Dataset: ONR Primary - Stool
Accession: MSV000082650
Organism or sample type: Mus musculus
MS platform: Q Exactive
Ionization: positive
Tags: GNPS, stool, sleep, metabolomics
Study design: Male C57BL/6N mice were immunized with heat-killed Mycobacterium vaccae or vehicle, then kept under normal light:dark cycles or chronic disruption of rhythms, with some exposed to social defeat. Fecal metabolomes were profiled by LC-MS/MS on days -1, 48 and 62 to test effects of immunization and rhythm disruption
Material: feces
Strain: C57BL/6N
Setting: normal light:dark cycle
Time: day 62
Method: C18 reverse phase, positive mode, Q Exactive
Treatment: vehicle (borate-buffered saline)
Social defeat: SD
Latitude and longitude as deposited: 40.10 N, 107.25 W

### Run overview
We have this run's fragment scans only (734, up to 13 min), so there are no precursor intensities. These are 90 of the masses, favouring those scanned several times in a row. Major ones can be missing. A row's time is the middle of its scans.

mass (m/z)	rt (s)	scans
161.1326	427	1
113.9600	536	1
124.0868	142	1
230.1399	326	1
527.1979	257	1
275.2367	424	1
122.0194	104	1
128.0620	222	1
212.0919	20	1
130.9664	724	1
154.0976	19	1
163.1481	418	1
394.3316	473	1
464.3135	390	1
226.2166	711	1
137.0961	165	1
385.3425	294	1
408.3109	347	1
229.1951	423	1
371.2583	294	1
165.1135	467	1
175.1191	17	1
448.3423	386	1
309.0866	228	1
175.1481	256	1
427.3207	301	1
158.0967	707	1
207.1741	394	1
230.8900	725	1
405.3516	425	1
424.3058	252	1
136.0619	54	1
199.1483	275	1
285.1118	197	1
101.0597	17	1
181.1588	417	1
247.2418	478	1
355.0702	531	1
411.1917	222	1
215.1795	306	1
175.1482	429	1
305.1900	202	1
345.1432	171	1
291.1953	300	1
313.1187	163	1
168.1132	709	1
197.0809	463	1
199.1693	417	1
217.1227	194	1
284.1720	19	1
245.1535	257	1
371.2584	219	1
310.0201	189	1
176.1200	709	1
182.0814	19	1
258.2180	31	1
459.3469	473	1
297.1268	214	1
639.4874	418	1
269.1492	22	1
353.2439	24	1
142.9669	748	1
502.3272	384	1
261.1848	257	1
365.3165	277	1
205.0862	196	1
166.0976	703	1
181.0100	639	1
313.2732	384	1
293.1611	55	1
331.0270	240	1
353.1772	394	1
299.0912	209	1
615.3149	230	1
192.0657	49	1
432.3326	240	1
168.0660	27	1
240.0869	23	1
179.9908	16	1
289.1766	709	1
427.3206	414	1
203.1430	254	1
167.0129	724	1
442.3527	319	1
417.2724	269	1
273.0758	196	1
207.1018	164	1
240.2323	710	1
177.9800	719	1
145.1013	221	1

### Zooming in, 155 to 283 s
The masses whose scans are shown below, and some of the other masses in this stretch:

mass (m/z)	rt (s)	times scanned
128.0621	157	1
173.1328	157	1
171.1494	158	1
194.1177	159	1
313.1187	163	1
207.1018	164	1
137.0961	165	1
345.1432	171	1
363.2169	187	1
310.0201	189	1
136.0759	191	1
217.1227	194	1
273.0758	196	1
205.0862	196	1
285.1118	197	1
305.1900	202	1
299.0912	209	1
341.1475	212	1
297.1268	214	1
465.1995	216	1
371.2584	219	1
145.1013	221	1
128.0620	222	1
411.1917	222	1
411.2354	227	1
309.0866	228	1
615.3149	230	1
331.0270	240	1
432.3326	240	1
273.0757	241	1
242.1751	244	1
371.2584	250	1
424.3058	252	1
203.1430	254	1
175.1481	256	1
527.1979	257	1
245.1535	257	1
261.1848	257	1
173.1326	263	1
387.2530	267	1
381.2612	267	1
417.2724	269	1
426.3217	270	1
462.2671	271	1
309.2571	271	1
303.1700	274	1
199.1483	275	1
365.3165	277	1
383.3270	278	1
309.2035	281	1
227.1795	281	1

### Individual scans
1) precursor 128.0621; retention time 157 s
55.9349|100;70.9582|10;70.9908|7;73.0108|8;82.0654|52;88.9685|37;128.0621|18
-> Reads as inorganic or metal-containing ion. This scan alone may not settle the call.

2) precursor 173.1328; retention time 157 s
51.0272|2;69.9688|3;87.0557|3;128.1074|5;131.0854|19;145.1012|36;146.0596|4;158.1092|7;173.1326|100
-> Ion formula C13H17+; adduct and structure open. This scan alone may not settle the call.
Chance of each structure: 1,1,6-Trimethyl-1,2-dihydronaphthalene, Cc1ccc2c(c1)C=CCC2(C)C as [M+H]+: 10% | 4,4,7-trimethyl-2,3-dihydro-1H-naphthalen-1-ol, Cc1ccc2c(c1)C(O)CCC2(C)C as [M+H-H2O]+: 3% | not listed: 87%
Peaks: 173.1326: C13H17+ (precursor) | 158.1092: C12H14+• | 145.1012: C11H13+ loss of C2H4 | 131.0854: C10H11+ loss of C3H6

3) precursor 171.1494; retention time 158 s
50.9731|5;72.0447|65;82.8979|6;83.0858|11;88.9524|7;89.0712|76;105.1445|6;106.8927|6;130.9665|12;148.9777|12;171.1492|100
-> Ion C9H19N2O+, likely [M+H]+ of C9H18N2O; structure open.
Chance of each structure for C9H18N2O [M+H]+: 3-Cyclohexyl-1,1-dimethylurea, CN(C)C(=O)NC1CCCCC1: 27% | not listed: 73%
Peaks: 171.1492: C9H19N2O+ (precursor) | 89.0712: C3H9N2O+ loss of C6H10 | 83.0858: C6H11+ loss of C3H8N2O | 72.0447: C3H6NO+ loss of C6H13N

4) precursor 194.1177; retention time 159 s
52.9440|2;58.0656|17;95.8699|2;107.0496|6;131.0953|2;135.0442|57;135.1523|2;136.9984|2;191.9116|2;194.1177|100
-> [M]+ of C11H16NO2; best candidate, uncertain: (4-carboxyphenyl)methyl-trimethylazanium, C[N+](C)(C)Cc1ccc(C(=O)O)cc1.
Chance of each structure for C11H16NO2 [M]+: (4-carboxyphenyl)methyl-trimethylazanium, C[N+](C)(C)Cc1ccc(C(=O)O)cc1: 57% | (3-carboxyphenyl)methyl-trimethylazanium, C[N+](C)(C)Cc1cccc(C(=O)O)c1: 6% | not listed: 37%
Peaks: 194.1177: C11H16NO2+ (precursor) | 135.0442: C8H7O2+ loss of C3H9N | 107.0496: C7H7O+ loss of C4H9NO | 58.0656: C3H8N+

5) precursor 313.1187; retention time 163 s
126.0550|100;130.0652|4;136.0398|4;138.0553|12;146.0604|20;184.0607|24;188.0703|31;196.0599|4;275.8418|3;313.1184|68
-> [M+H]+ of C17H16N2O4; best candidate, uncertain: Calipyridone C, Cc1cc(O)cc(=O)n1C(Cc1c[nH]c2ccccc12)C(=O)O.
Chance of each structure for C17H16N2O4 [M+H]+: Calipyridone C, Cc1cc(O)cc(=O)n1C(Cc1c[nH]c2ccccc12)C(=O)O: 51% | not listed: 49%
Peaks: 313.1184: C17H17N2O4+ (precursor) | 188.0703: C11H10NO2+ | 184.0607: C8H10NO4+ | 146.0604: C9H8NO+ | 138.0553: C7H8NO2+ | 136.0398: C7H6NO2+ | 126.0550: C6H8NO2+

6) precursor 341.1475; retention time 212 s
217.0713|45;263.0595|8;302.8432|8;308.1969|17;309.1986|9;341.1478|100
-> Ion formula probably C17H22N2NaO4+.
Peaks: 341.1478: C17H22N2NaO4+ (precursor) | 217.0713: C10H12NNaO3+•

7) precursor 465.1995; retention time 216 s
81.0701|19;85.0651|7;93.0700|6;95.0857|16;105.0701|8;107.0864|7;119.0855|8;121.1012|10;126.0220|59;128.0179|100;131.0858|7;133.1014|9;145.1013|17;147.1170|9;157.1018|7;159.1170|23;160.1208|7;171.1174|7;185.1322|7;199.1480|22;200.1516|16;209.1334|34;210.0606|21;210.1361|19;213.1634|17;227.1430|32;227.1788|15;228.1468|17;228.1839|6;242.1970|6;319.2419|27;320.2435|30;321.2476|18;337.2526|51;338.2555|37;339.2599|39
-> Ion C24H30N2NaO6+, likely [M+Na]+ of C24H30N2O6; structure open. Class: Cinnamic acids and derivatives. This ion alone may not settle the call.
Peaks: 227.1788: C17H23+ | 227.1430: C16H19O+ | 213.1634: C16H21+ | 210.1361: C11H18N2O2+• | 209.1334: C16H17+ | 199.1480: C15H19+ | 185.1322: C14H17+ | 171.1174: C13H15+ | 159.1170: C12H15+ | 157.1018: C12H13+ | 147.1170: C11H15+ | 145.1013: C11H13+ | 133.1014: C10H13+ | 131.0858: C10H11+ | 121.1012: C9H13+ | 119.0855: C9H11+ | 107.0864: C8H11+ | 105.0701: C8H9+ | 95.0857: C7H11+ | 93.0700: C7H9+ | 85.0651: C5H9O+ | 81.0701: C6H9+

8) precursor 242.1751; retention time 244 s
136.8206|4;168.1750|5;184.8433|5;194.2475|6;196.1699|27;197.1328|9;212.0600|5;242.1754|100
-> Ion formula probably C13H24NO3+. Class: Carboxylic acids and derivatives.
Peaks: 242.1754: C13H24NO3+ (precursor) | 196.1699: C12H22NO+ loss of CH2O2 | 168.1750: C11H22N+ loss of C2H2O3

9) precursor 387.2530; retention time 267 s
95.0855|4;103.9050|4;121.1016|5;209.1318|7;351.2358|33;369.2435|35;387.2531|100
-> [M+H]+ of C24H34O4; best candidate, uncertain: Bufalin, CC12CCC(O)CC1CCC1C2CCC2(C)C(c3ccc(=O)oc3)CCC12O. Class: Steroids and steroid derivatives.
Chance of each structure for C24H34O4 [M+H]+: Bufalin, CC12CCC(O)CC1CCC1C2CCC2(C)C(c3ccc(=O)oc3)CCC12O: 56% | 1,7-Dioxo-5beta-chol-2-en-24-oic acid, CC(CCC(=O)O)C1CCC2C3C(=O)CC4CC=CC(=O)C4(C)C3CCC12C: 5% | 3,12-Dioxo-5beta-chol-14-en-24-oic Acid, CC(CCC(=O)O)C1CC=C2C3CCC4CC(=O)CCC4(C)C3CC(=O)C21C: 3% | not listed: 36%
Peaks: 387.2531: C24H35O4+ (precursor) | 369.2435: C24H33O3+ loss of H2O | 209.1318: C16H17+ | 121.1016: C9H13+ | 95.0855: C7H11+

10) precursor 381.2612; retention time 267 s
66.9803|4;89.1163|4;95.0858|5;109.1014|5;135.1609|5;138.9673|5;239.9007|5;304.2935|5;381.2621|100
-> Ion formula probably C20H38NaO5+. This scan alone may not settle the call.

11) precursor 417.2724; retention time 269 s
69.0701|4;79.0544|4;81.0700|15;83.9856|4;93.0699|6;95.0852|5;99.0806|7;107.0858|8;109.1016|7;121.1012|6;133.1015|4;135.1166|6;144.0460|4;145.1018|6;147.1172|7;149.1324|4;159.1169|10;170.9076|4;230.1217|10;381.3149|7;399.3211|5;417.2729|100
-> Ion formula probably C22H38N2NaO4+. This ion alone may not settle the call.
Peaks: 417.2729: C22H38N2NaO4+ (precursor) | 159.1169: C12H15+ | 149.1324: C11H17+ | 147.1172: C11H15+ | 145.1018: C11H13+ | 135.1166: C10H15+ | 133.1015: C10H13+ | 121.1012: C9H13+ | 109.1016: C8H13+ | 107.0858: C8H11+ | 99.0806: C6H11O+ | 95.0852: C7H11+ | 93.0699: C7H9+ | 81.0700: C6H9+ | 79.0544: C6H7+ | 69.0701: C5H9+

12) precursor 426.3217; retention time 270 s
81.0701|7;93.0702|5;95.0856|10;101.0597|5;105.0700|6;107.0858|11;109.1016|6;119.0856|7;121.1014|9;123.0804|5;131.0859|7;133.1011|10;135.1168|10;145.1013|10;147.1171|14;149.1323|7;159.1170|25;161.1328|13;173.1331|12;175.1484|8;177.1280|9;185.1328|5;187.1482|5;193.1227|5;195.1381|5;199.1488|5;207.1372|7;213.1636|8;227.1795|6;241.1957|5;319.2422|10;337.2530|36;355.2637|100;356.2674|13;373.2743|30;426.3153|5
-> [M+NH4]+ of C24H40O5, probably Muricholic acid, CC(CCC(=O)O)C1CCC2C3C(O)C(O)C4CC(O)CCC4(C)C3CCC12C. Class: Steroids and steroid derivatives.
Chance of each structure for C24H40O5 [M+NH4]+: Muricholic acid, CC(CCC(=O)O)C1CCC2C3C(O)C(O)C4CC(O)CCC4(C)C3CCC12C: 73% | CC(CCC(=O)O)C1CCC2C3C(O)CC4CC(O)CCC4(C)C3C(O)CC12C: 5% | not listed: 22%
Peaks: 373.2743: C24H37O3+ loss of 2 H2O + NH3 | 355.2637: C24H35O2+ | 337.2530: C24H33O+ | 227.1795: C17H23+ | 213.1636: C16H21+ | 207.1372: C13H19O2+ | 199.1488: C15H19+ | 195.1381: C12H19O2+ | 193.1227: C12H17O2+ | 187.1482: C14H19+ | 185.1328: C14H17+ | 177.1280: C12H17O+ | 175.1484: C13H19+ | 173.1331: C13H17+ | 161.1328: C12H17+ | 159.1170: C12H15+ | 149.1323: C11H17+ | 147.1171: C11H15+ | 145.1013: C11H13+ | 135.1168: C10H15+ | 133.1011: C10H13+ | 131.0859: C10H11+ | 123.0804: C8H11O+ | 121.1014: C9H13+ | 119.0856: C9H11+ | 109.1016: C8H13+ | 107.0858: C8H11+ | 105.0700: C8H9+ | 101.0597: C5H9O2+ | 95.0856: C7H11+ | 93.0702: C7H9+ | 81.0701: C6H9+

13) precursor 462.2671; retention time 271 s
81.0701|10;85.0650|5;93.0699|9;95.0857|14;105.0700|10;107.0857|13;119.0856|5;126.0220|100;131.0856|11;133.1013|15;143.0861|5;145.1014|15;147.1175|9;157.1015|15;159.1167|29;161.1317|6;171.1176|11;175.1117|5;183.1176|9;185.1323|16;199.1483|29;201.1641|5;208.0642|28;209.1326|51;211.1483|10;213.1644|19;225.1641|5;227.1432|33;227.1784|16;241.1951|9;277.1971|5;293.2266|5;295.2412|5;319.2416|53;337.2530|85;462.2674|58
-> Ion formula probably C26H40NO4S+.
Peaks: 462.2674: C26H40NO4S+ (precursor) | 337.2530: C24H33O+ | 319.2416: C24H31+ | 295.2412: C22H31+ | 293.2266: C22H29+ | 241.1951: C18H25+ | 227.1432: C16H19O+ | 225.1641: C17H21+ | 213.1644: C16H21+ | 211.1483: C16H19+ | 209.1326: C16H17+ | 208.0642: C7H14NO4S+ | 201.1641: C15H21+ | 199.1483: C15H19+ | 185.1323: C14H17+ | 183.1176: C14H15+ | 175.1117: C12H15O+ | 171.1176: C13H15+ | 161.1317: C12H17+ | 159.1167: C12H15+ | 157.1015: C12H13+ | 147.1175: C11H15+ | 145.1014: C11H13+ | 143.0861: C11H11+ | 133.1013: C10H13+ | 131.0856: C10H11+ | 126.0220: C2H8NO3S+ | 119.0856: C9H11+ | 107.0857: C8H11+ | 105.0700: C8H9+ | 95.0857: C7H11+ | 93.0699: C7H9+ | 85.0650: C5H9O+ | 81.0701: C6H9+

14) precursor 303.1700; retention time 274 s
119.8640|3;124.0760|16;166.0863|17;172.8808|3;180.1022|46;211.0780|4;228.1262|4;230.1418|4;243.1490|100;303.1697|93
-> Ion C17H23N2O3+, likely [M+H]+ of C17H22N2O3; structure open. Class: Tetrapyrroles and derivatives.
Chance of each structure for C17H22N2O3 [M+H]+: CCC1=C(C)C(=O)NC1=Cc1[nH]c(C)c(CCC(=O)O)c1C: 17% | CCC1=C(C)C(=O)NC1=Cc1[nH]c(C)c(CC(=O)OC)c1C: 4% | C=CC1=C(C)C(Cc2[nH]cc(CCC(=O)OC)c2C)NC1=O: 4% | not listed: 75%
Peaks: 303.1697: C17H23N2O3+ (precursor) | 243.1490: C15H19N2O+ loss of C2H4O2 | 180.1022: C10H14NO2+ | 166.0863: C9H12NO2+ | 124.0760: C7H10NO+

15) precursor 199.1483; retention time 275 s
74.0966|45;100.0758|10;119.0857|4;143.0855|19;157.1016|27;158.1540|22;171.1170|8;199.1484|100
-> Ion formula C15H19+; adduct and structure open. This scan alone may not settle the call.

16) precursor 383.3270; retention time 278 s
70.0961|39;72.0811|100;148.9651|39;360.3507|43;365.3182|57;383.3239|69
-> Ion formula probably C22H43N2O3+.
Peaks: 383.3239: C22H43N2O3+ (precursor) | 365.3182: C22H41N2O2+ loss of H2O | 72.0811: C4H10N+

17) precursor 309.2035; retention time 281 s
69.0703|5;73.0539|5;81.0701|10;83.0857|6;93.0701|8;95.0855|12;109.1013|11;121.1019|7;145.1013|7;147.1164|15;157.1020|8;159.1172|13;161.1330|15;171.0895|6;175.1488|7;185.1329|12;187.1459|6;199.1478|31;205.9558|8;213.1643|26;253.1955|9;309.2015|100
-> Low-mass fragments fit 109.1013 C8H13+, 95.0855 C7H11+, 93.0701 C7H9+, 83.0857 C6H11+, 81.0701 C6H9+, 69.0703 C5H9+.

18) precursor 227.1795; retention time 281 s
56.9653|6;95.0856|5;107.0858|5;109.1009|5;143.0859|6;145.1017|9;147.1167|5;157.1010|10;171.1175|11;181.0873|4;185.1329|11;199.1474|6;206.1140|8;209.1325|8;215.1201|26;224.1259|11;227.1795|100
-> Ion formula probably C17H23+.
Peaks: 227.1795: C17H23+ (precursor) | 199.1474: C15H19+ loss of C2H4 | 185.1329: C14H17+ loss of C3H6 | 171.1175: C13H15+ loss of C4H8 | 157.1010: C12H13+ loss of C5H10 | 147.1167: C11H15+ loss of C6H8 | 145.1017: C11H13+ loss of C6H10 | 143.0859: C11H11+ loss of C6H12 | 109.1009: C8H13+ | 107.0858: C8H11+ | 95.0856: C7H11+

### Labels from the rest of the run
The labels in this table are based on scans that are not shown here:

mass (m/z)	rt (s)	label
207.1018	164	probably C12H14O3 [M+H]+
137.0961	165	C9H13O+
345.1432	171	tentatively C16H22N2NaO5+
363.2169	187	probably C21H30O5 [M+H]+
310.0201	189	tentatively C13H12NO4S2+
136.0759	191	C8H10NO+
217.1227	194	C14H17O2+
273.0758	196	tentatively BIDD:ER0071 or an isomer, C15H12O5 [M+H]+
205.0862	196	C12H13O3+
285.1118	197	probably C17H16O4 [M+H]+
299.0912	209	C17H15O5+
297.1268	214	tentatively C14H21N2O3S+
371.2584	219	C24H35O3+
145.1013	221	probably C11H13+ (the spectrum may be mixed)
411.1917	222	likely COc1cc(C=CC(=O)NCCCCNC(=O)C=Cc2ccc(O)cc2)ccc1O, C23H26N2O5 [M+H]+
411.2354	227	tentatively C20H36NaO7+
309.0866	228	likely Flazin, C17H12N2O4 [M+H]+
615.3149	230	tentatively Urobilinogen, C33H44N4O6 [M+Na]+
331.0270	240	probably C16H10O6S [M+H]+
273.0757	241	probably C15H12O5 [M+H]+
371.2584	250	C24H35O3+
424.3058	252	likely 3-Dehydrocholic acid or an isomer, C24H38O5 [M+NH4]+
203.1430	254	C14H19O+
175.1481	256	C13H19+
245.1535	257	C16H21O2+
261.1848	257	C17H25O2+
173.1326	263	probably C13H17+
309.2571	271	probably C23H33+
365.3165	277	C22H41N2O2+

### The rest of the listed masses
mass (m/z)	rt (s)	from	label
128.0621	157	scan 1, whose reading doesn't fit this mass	unknown
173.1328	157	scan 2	probably C13H17+
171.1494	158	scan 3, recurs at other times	probably C9H18N2O [M+H]+ (perhaps background, or a peak's tail)
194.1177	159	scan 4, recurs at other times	tentatively (4-carboxyphenyl)methyl-trimethylazanium, C11H16NO2 [M]+, usually a lab contaminant (perhaps background, or a peak's tail)
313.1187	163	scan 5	tentatively Calipyridone C, C17H16N2O4 [M+H]+
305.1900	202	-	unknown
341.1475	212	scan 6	tentatively C17H22N2NaO4+
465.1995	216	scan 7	probably C24H30N2O6 [M+Na]+
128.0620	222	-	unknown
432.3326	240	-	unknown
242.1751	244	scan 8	tentatively C13H24NO3+
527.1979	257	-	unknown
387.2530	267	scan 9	tentatively Bufalin, C24H34O4 [M+H]+
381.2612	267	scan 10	tentatively C20H38NaO5+
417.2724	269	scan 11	tentatively C22H38N2NaO4+
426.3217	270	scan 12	likely Muricholic acid, C24H40O5 [M+NH4]+
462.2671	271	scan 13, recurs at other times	tentatively C26H40NO4S+ (perhaps background, or a peak's tail)
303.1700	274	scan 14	probably C17H22N2O3 [M+H]+
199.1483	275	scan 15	probably C15H19+
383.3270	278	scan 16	tentatively C22H43N2O3+
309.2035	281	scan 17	unknown
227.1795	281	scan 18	tentatively C17H23+